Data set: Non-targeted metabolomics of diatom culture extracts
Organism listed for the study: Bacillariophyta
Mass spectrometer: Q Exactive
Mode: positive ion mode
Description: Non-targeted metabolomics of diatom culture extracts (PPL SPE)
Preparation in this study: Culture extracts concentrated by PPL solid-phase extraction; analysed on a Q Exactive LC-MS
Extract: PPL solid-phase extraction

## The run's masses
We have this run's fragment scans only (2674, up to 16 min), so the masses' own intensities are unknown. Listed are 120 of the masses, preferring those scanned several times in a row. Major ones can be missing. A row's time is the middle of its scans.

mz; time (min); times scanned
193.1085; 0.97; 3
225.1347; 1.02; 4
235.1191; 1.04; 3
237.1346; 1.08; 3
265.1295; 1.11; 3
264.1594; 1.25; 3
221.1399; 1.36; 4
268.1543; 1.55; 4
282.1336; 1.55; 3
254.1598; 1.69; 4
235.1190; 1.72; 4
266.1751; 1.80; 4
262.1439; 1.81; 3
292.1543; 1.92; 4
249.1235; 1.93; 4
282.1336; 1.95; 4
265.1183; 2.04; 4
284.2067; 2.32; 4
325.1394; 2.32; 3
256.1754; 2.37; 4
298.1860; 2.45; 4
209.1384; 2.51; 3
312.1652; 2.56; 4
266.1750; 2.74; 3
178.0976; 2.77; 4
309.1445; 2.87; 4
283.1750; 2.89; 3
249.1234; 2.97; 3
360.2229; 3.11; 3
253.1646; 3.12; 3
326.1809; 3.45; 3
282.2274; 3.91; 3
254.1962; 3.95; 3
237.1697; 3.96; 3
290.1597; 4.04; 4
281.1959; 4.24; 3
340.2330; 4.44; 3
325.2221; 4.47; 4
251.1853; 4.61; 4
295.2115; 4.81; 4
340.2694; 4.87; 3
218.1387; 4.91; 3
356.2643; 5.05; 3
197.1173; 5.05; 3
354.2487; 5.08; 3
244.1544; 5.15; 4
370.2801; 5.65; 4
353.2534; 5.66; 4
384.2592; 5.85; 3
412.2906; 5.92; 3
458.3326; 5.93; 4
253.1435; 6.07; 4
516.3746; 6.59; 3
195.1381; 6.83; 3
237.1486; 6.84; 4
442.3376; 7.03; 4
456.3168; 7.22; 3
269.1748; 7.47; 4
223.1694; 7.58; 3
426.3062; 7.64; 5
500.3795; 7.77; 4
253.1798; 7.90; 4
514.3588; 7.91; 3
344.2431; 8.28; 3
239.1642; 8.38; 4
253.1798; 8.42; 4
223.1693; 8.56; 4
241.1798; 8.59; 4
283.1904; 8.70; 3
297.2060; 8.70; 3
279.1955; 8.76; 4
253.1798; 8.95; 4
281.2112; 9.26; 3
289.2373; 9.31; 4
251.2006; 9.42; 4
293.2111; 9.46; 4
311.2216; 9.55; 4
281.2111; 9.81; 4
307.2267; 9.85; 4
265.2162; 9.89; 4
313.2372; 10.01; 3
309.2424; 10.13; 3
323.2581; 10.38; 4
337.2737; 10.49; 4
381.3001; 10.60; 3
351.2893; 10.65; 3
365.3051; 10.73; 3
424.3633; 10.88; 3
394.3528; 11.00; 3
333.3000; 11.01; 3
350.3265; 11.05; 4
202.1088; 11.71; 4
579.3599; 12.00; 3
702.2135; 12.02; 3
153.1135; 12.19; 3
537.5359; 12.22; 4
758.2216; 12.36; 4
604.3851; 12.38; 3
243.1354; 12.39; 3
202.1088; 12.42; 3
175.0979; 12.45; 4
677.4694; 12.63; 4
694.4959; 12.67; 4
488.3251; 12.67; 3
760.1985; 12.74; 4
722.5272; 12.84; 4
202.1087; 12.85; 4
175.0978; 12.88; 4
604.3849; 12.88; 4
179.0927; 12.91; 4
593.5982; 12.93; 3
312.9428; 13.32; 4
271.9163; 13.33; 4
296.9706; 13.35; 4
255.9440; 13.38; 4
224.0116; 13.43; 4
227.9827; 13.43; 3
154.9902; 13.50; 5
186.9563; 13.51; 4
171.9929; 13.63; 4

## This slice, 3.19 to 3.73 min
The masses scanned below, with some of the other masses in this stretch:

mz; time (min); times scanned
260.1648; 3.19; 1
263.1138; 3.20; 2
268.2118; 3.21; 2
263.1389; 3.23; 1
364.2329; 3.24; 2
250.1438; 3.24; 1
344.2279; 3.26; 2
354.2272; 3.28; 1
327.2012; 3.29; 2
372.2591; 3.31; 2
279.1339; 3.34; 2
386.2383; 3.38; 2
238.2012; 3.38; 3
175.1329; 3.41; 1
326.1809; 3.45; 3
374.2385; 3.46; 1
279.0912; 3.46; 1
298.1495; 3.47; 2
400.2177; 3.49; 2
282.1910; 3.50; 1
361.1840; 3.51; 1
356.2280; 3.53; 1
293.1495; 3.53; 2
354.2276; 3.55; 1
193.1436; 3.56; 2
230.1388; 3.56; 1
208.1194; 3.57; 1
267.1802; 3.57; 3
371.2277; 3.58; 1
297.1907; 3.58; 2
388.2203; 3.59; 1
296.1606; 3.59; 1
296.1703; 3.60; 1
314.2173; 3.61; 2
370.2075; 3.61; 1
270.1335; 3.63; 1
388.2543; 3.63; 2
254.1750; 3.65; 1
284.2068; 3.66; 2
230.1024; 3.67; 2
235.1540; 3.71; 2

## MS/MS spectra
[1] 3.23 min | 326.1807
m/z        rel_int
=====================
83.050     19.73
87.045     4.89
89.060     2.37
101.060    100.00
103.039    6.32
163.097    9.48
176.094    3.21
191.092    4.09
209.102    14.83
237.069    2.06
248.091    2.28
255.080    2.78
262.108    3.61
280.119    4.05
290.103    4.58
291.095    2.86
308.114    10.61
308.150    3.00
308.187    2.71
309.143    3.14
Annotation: Tentative composition C13H28NO8+. This spectrum alone may not be enough to confirm it.
Peak assignments: 83.050 C5H7O+; 87.045 C4H7O2+; 101.060 C5H9O2+; 103.039 C4H7O3+; 163.097 C7H15O4+ loss of C6H13NO4; 191.092 C8H15O5+ loss of C5H13NO3; 209.102 C8H17O6+ loss of C5H11NO2

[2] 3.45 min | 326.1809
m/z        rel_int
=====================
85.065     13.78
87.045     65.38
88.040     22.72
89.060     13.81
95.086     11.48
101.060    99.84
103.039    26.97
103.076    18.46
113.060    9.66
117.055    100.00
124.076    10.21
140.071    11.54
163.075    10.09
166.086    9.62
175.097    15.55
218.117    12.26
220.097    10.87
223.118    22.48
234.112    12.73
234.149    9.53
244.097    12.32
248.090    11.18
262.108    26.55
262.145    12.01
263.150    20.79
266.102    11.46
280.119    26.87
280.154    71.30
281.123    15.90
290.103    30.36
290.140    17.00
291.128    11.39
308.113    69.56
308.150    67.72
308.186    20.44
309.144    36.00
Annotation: Fragments with one fitting formula: 124.076 C7H10NO+, 117.055 C5H9O3+, 113.060 C6H9O2+, 103.076 C5H11O2+, 103.039 C4H7O3+, 101.060 C5H9O2+, 95.086 C7H11+, 89.060 C4H9O2+, 88.040 C3H6NO2+, 87.045 C4H7O2+, 85.065 C5H9O+. Formula: undetermined. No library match.

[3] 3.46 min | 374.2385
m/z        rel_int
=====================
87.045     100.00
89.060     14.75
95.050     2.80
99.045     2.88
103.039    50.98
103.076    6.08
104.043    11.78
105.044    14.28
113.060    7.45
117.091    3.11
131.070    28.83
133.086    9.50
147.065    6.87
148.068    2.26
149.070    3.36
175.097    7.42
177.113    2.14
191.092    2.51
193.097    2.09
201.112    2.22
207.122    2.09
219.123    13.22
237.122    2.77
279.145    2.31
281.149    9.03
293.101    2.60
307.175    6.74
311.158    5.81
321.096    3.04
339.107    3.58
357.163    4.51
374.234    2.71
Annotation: Tentative composition C15H36NO9+.
Possible structures for C15H32O9 [M+NH4]+ (probability): COC(O)COCCOCCOCCOCCOCCOCCO (41%); something else (59%)
Peak assignments: 87.045 C4H7O2+; 89.060 C4H9O2+; 103.039 C4H7O3+; 103.076 C5H11O2+; 113.060 C6H9O2+; 131.070 C6H11O3+; 133.086 C6H13O3+; 147.065 C6H11O4+; 175.097 C8H15O4+

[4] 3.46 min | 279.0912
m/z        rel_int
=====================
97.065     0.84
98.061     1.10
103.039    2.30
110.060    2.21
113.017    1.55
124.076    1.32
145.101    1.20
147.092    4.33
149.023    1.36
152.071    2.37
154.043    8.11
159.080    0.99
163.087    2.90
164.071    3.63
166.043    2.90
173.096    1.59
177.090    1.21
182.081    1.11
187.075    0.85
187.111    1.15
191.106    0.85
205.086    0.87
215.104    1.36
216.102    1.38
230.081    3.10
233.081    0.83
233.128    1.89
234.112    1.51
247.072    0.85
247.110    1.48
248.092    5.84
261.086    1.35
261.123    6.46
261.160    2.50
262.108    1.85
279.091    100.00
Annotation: Fragments with one fitting formula: 163.087 C9H11N2O+, 152.071 C8H10NO2+, 145.101 C11H13+, 124.076 C7H10NO+, 110.060 C6H8NO+, 103.039 C4H7O3+, 98.061 C5H8NO+, 97.065 C6H9O+. Formula: undetermined. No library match.

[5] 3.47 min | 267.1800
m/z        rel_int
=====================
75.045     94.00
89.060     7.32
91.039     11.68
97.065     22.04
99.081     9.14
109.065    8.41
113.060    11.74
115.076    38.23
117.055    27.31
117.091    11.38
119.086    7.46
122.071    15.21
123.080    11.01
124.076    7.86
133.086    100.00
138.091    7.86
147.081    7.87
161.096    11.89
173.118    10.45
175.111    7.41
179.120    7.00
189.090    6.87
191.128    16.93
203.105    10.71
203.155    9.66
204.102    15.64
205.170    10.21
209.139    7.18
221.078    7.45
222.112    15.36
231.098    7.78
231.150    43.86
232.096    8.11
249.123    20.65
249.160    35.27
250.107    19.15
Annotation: Fragments with one fitting formula: 138.091 C8H12NO+, 133.086 C6H13O3+, 124.076 C7H10NO+, 122.071 C6H8N3+, 117.091 C6H13O2+, 109.065 C7H9O+, 99.081 C6H11O+, 97.065 C6H9O+, 91.039 C3H7O3+, 89.060 C4H9O2+, 75.045 C3H7O2+. Commonly read as 133.086 (polyethylene glycol unit), though other structures fit. Formula: undetermined. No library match.

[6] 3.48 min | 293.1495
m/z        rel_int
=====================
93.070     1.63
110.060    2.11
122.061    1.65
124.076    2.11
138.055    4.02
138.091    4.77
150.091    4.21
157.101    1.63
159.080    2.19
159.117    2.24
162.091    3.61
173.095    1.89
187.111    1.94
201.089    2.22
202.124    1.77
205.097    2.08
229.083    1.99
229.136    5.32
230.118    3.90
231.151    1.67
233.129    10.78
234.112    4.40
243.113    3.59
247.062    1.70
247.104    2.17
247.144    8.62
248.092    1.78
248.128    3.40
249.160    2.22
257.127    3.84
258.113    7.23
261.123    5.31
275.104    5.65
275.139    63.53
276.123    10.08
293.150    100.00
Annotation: Ion formula C15H21N2O4+; adduct and structure open.

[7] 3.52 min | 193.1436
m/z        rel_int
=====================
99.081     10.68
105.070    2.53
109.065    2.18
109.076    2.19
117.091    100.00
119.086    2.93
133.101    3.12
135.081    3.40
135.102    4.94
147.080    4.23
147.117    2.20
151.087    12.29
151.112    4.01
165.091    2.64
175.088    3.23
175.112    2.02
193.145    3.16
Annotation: Likely formula C9H20O4 ([M+H]+, ion C9H21O4+).
Peak assignments: 99.081 C6H11O+; 117.091 C6H13O2+ loss of C3H8O2; 135.102 C6H15O3+ loss of C3H6O; 193.145 C9H21O4+ precursor

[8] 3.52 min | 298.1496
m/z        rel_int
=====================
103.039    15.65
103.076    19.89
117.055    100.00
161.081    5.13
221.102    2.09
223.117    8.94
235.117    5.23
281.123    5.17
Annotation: Tentatively COC(=O)COCCOCCOCCOCC(=O)O (C11H20O8, [M+NH4]+).
Possible structures for C11H20O8 [M+NH4]+ (probability): COC(=O)COCCOCCOCCOCC(=O)O (57%); something else (43%)
Peak assignments: 103.039 C4H7O3+ loss of C7H17NO5; 103.076 C5H11O2+ loss of C6H13NO6; 117.055 C5H9O3+ loss of C6H15NO5; 161.081 C7H13O4+ loss of C4H11NO4; 223.117 C9H19O6+ loss of C2H5NO2

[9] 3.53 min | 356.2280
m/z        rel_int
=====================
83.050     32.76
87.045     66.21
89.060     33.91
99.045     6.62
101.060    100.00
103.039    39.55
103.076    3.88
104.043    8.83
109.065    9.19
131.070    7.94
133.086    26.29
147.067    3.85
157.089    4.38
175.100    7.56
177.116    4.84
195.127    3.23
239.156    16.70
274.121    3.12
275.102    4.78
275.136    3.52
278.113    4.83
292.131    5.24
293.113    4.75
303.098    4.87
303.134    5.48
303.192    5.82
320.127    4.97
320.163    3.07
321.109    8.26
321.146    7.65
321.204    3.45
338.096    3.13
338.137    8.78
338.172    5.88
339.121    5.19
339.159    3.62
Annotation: Likely formula C15H30O8 ([M+NH4]+, ion C15H34NO8+).
Peak assignments: 83.050 C5H7O+; 87.045 C4H7O2+; 89.060 C4H9O2+; 99.045 C5H7O2+; 101.060 C5H9O2+; 103.039 C4H7O3+; 109.065 C7H9O+; 131.070 C6H11O3+; 133.086 C6H13O3+

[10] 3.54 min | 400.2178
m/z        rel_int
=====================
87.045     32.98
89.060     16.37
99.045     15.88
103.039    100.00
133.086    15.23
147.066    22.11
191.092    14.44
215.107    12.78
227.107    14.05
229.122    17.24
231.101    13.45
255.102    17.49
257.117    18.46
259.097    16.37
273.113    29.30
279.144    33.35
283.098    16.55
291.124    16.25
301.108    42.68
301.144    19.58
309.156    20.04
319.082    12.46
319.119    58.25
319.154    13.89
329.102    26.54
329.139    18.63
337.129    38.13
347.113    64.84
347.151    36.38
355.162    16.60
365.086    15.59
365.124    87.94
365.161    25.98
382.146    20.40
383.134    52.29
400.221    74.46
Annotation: Likely formula C16H30O10 ([M+NH4]+, ion C16H34NO10+). Much of the strong signal is not assigned to this ion.

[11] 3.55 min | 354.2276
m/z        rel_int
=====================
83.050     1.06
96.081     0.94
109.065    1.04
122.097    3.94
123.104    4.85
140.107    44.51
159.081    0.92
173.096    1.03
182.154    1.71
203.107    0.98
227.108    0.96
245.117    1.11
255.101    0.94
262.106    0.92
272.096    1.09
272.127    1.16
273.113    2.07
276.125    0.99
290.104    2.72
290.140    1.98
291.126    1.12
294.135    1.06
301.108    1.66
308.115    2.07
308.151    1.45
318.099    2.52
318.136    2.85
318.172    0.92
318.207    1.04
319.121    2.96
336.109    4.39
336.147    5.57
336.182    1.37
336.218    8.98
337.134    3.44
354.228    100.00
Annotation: Likely formula C19H31NO5 ([M+H]+, ion C19H32NO5+).
Peak assignments: 122.097 C8H12N+; 140.107 C8H14NO+; 336.218 C19H30NO4+ loss of H2O; 354.228 C19H32NO5+ precursor

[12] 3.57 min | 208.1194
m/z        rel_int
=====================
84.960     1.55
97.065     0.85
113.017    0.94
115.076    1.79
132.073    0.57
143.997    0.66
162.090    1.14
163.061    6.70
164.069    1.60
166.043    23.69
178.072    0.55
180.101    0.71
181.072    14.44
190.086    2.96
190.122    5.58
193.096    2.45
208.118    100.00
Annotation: Losses from the precursor: C2H7N to 163.061. Fragments with one fitting formula: 163.061 C7H7N4O+, 115.076 C6H11O2+. Formula: undetermined. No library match.

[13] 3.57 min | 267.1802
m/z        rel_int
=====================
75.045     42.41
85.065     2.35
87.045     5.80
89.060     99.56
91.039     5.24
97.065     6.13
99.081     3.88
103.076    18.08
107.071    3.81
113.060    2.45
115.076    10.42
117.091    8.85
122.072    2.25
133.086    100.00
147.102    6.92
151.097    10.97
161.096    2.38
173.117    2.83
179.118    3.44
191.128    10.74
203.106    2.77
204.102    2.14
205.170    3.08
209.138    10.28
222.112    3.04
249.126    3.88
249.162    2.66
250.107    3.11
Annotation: Likely formula C12H26O6 ([M+H]+, ion C12H27O6+).
Peak assignments: 75.045 C3H7O2+ loss of C9H20O4; 87.045 C4H7O2+; 89.060 C4H9O2+ loss of C8H18O4; 91.039 C3H7O3+ loss of C9H20O3; 97.065 C6H9O+; 103.076 C5H11O2+ loss of C7H16O4; 115.076 C6H11O2+; 117.091 C6H13O2+ loss of C6H14O4; 133.086 C6H13O3+ loss of C6H14O3; 147.102 C7H15O3+ loss of C5H12O3; 151.097 C6H15O4+ loss of C6H12O2; 191.128 C9H19O4+ loss of C3H8O2; 209.138 C9H21O5+ loss of C3H6O

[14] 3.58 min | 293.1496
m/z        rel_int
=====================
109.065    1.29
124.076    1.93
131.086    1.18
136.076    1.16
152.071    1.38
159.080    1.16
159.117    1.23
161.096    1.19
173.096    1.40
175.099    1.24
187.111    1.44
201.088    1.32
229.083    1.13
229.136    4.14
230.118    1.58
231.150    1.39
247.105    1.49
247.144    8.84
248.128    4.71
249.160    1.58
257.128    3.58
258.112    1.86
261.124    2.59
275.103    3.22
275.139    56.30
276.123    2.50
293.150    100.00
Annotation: Likely formula C15H20N2O4 ([M+H]+, ion C15H21N2O4+).
Possible structures for C15H20N2O4 [M+H]+ (probability): Bripiodionen, CC(C)C1OC(=C2C(=O)C(CC(N)=O)N=C2O)C=CC1C (6%); Epiderstatin, CC1CC(C)C(O)=NC1=CC(=O)CC1CC(=O)N=C(O)C1 (5%); something else (89%)
Peak assignments: 247.144 C14H19N2O2+ loss of CH2O2; 248.128 C14H18NO3+ loss of CH3NO; 261.124 C14H17N2O3+ loss of CH4O; 275.139 C15H19N2O3+ loss of H2O; 276.123 C15H18NO4+ loss of NH3; 293.150 C15H21N2O4+ precursor

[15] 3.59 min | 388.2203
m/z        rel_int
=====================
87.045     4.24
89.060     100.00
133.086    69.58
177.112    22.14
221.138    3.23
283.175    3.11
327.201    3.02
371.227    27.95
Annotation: Fragments with one fitting formula: 133.086 C6H13O3+, 89.060 C4H9O2+. Commonly read as 133.086 (polyethylene glycol unit), 89.060 (polyethylene glycol unit), though other structures fit. Formula: undetermined. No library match.

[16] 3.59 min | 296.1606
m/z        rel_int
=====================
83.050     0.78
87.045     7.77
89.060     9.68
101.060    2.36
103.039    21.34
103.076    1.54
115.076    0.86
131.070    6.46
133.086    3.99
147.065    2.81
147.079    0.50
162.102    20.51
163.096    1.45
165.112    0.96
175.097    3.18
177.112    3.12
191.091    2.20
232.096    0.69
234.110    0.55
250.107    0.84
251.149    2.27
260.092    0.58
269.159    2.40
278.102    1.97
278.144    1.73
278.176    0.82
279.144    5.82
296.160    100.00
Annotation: Tentative composition C14H22N3O4+. This ion alone may not settle the call.
Peak assignments: 87.045 C4H7O2+; 101.060 C5H9O2+ loss of C9H13N3O2; 103.039 C4H7O3+ loss of C10H15N3O; 103.076 C5H11O2+ loss of C9H11N3O2; 115.076 C6H11O2+ loss of C8H11N3O2; 131.070 C6H11O3+ loss of C8H11N3O; 147.065 C6H11O4+ loss of C8H11N3; 162.102 C9H12N3+ loss of C5H10O4; 163.096 C7H15O4+ loss of C7H7N3; 165.112 C7H17O4+ loss of C7H5N3; 175.097 C8H15O4+ loss of C6H7N3; 296.160 C14H22N3O4+ precursor

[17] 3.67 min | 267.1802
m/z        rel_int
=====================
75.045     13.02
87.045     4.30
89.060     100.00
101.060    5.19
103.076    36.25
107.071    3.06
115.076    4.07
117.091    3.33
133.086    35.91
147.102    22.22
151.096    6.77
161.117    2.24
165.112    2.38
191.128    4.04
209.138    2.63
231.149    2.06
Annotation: Likely formula C12H26O6 ([M+H]+, ion C12H27O6+).
Peak assignments: 75.045 C3H7O2+ loss of C9H20O4; 87.045 C4H7O2+; 89.060 C4H9O2+ loss of C8H18O4; 101.060 C5H9O2+; 103.076 C5H11O2+ loss of C7H16O4; 115.076 C6H11O2+; 133.086 C6H13O3+ loss of C6H14O3; 147.102 C7H15O3+ loss of C5H12O3; 151.096 C6H15O4+ loss of C6H12O2; 191.128 C9H19O4+ loss of C3H8O2

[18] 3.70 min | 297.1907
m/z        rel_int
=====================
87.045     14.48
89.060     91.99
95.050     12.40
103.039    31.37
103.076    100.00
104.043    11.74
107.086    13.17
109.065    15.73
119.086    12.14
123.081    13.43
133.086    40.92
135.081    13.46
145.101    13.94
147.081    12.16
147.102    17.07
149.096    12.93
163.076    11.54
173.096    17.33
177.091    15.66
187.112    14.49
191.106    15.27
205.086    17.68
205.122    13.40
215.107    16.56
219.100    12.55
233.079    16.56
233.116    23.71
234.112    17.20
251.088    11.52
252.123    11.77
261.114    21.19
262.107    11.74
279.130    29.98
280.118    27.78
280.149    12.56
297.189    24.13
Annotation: Likely formula C13H28O7 ([M+H]+, ion C13H29O7+).
Possible structures for C13H28O7 [M+H]+ (probability): hexaethylene glycol monomethyl ether, COCCOCCOCCOCCOCCOCCO (46%); something else (54%)
Peak assignments: 87.045 C4H7O2+; 89.060 C4H9O2+; 95.050 C6H7O+; 103.039 C4H7O3+; 103.076 C5H11O2+ loss of C8H18O5; 107.086 C8H11+; 109.065 C7H9O+; 119.086 C9H11+; 133.086 C6H13O3+ loss of C7H16O4; 135.081 C9H11O+; 145.101 C11H13+; 147.081 C10H11O+; 147.102 C7H15O3+ loss of C6H14O4; 149.096 C10H13O+; 163.076 C10H11O2+; 297.189 C13H29O7+ precursor

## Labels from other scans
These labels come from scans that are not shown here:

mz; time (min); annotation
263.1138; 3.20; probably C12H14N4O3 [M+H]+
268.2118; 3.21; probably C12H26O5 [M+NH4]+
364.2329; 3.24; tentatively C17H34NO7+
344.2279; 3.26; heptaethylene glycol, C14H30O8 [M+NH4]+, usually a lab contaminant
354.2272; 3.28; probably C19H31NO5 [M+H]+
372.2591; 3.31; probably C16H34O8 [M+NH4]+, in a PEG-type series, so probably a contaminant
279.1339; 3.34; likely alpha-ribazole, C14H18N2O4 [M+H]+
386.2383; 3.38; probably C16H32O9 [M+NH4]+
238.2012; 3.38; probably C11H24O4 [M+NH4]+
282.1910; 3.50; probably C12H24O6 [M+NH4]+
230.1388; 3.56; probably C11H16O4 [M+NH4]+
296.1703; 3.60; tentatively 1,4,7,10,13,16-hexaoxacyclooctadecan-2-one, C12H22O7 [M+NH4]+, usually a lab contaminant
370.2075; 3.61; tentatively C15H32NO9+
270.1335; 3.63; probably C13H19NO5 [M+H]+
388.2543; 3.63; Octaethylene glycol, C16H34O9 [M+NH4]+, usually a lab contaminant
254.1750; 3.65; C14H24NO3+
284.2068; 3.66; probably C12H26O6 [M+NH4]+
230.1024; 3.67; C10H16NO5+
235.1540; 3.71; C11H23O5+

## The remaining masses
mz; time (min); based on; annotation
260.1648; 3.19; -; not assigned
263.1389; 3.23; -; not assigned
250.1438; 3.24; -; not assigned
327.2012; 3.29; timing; probably [M+H]+ of the molecule that gives 344.2279 (heptaethylene glycol), usually a lab contaminant
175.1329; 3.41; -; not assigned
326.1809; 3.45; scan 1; tentatively C13H28NO8+
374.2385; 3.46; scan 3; tentatively C15H36NO9+
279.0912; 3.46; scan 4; not assigned
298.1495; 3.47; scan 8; tentatively COC(=O)COCCOCCOCCOCC(=O)O, C11H20O8 [M+NH4]+, usually a lab contaminant
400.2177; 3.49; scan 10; probably C16H30O10 [M+NH4]+ (the spectrum may be mixed)
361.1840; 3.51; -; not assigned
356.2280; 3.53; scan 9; probably C15H30O8 [M+NH4]+
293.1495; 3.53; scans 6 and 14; probably C15H20N2O4 [M+H]+
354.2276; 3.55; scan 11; probably C19H31NO5 [M+H]+
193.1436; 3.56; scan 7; probably C9H20O4 [M+H]+, in a PEG-type series, so probably a contaminant
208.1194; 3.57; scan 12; not assigned
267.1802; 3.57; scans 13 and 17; probably C12H26O6 [M+H]+
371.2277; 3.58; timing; probably [M+H]+ of the molecule that gives 388.2543 (Octaethylene glycol), usually a lab contaminant
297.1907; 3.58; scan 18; probably C13H28O7 [M+H]+
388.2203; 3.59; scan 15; not assigned
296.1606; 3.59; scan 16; tentatively C14H22N3O4+
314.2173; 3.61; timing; probably [M+NH4]+ of the molecule that gives 297.1907 (C13H28O7)

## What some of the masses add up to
- At 3.26 min, 2 masses probably come from one molecule, heptaethylene glycol (C14H30O8), usually a lab contaminant: 344.2279 [M+NH4]+ and 327.2012 [M+H]+.
- At 3.58 min, 2 masses probably come from one molecule, C13H28O7: 297.1907 [M+H]+ and 314.2173 [M+NH4]+.
- At 3.63 min, 2 masses probably come from one molecule, Octaethylene glycol (C16H34O9), usually a lab contaminant: 388.2543 [M+NH4]+ and 371.2277 [M+H]+.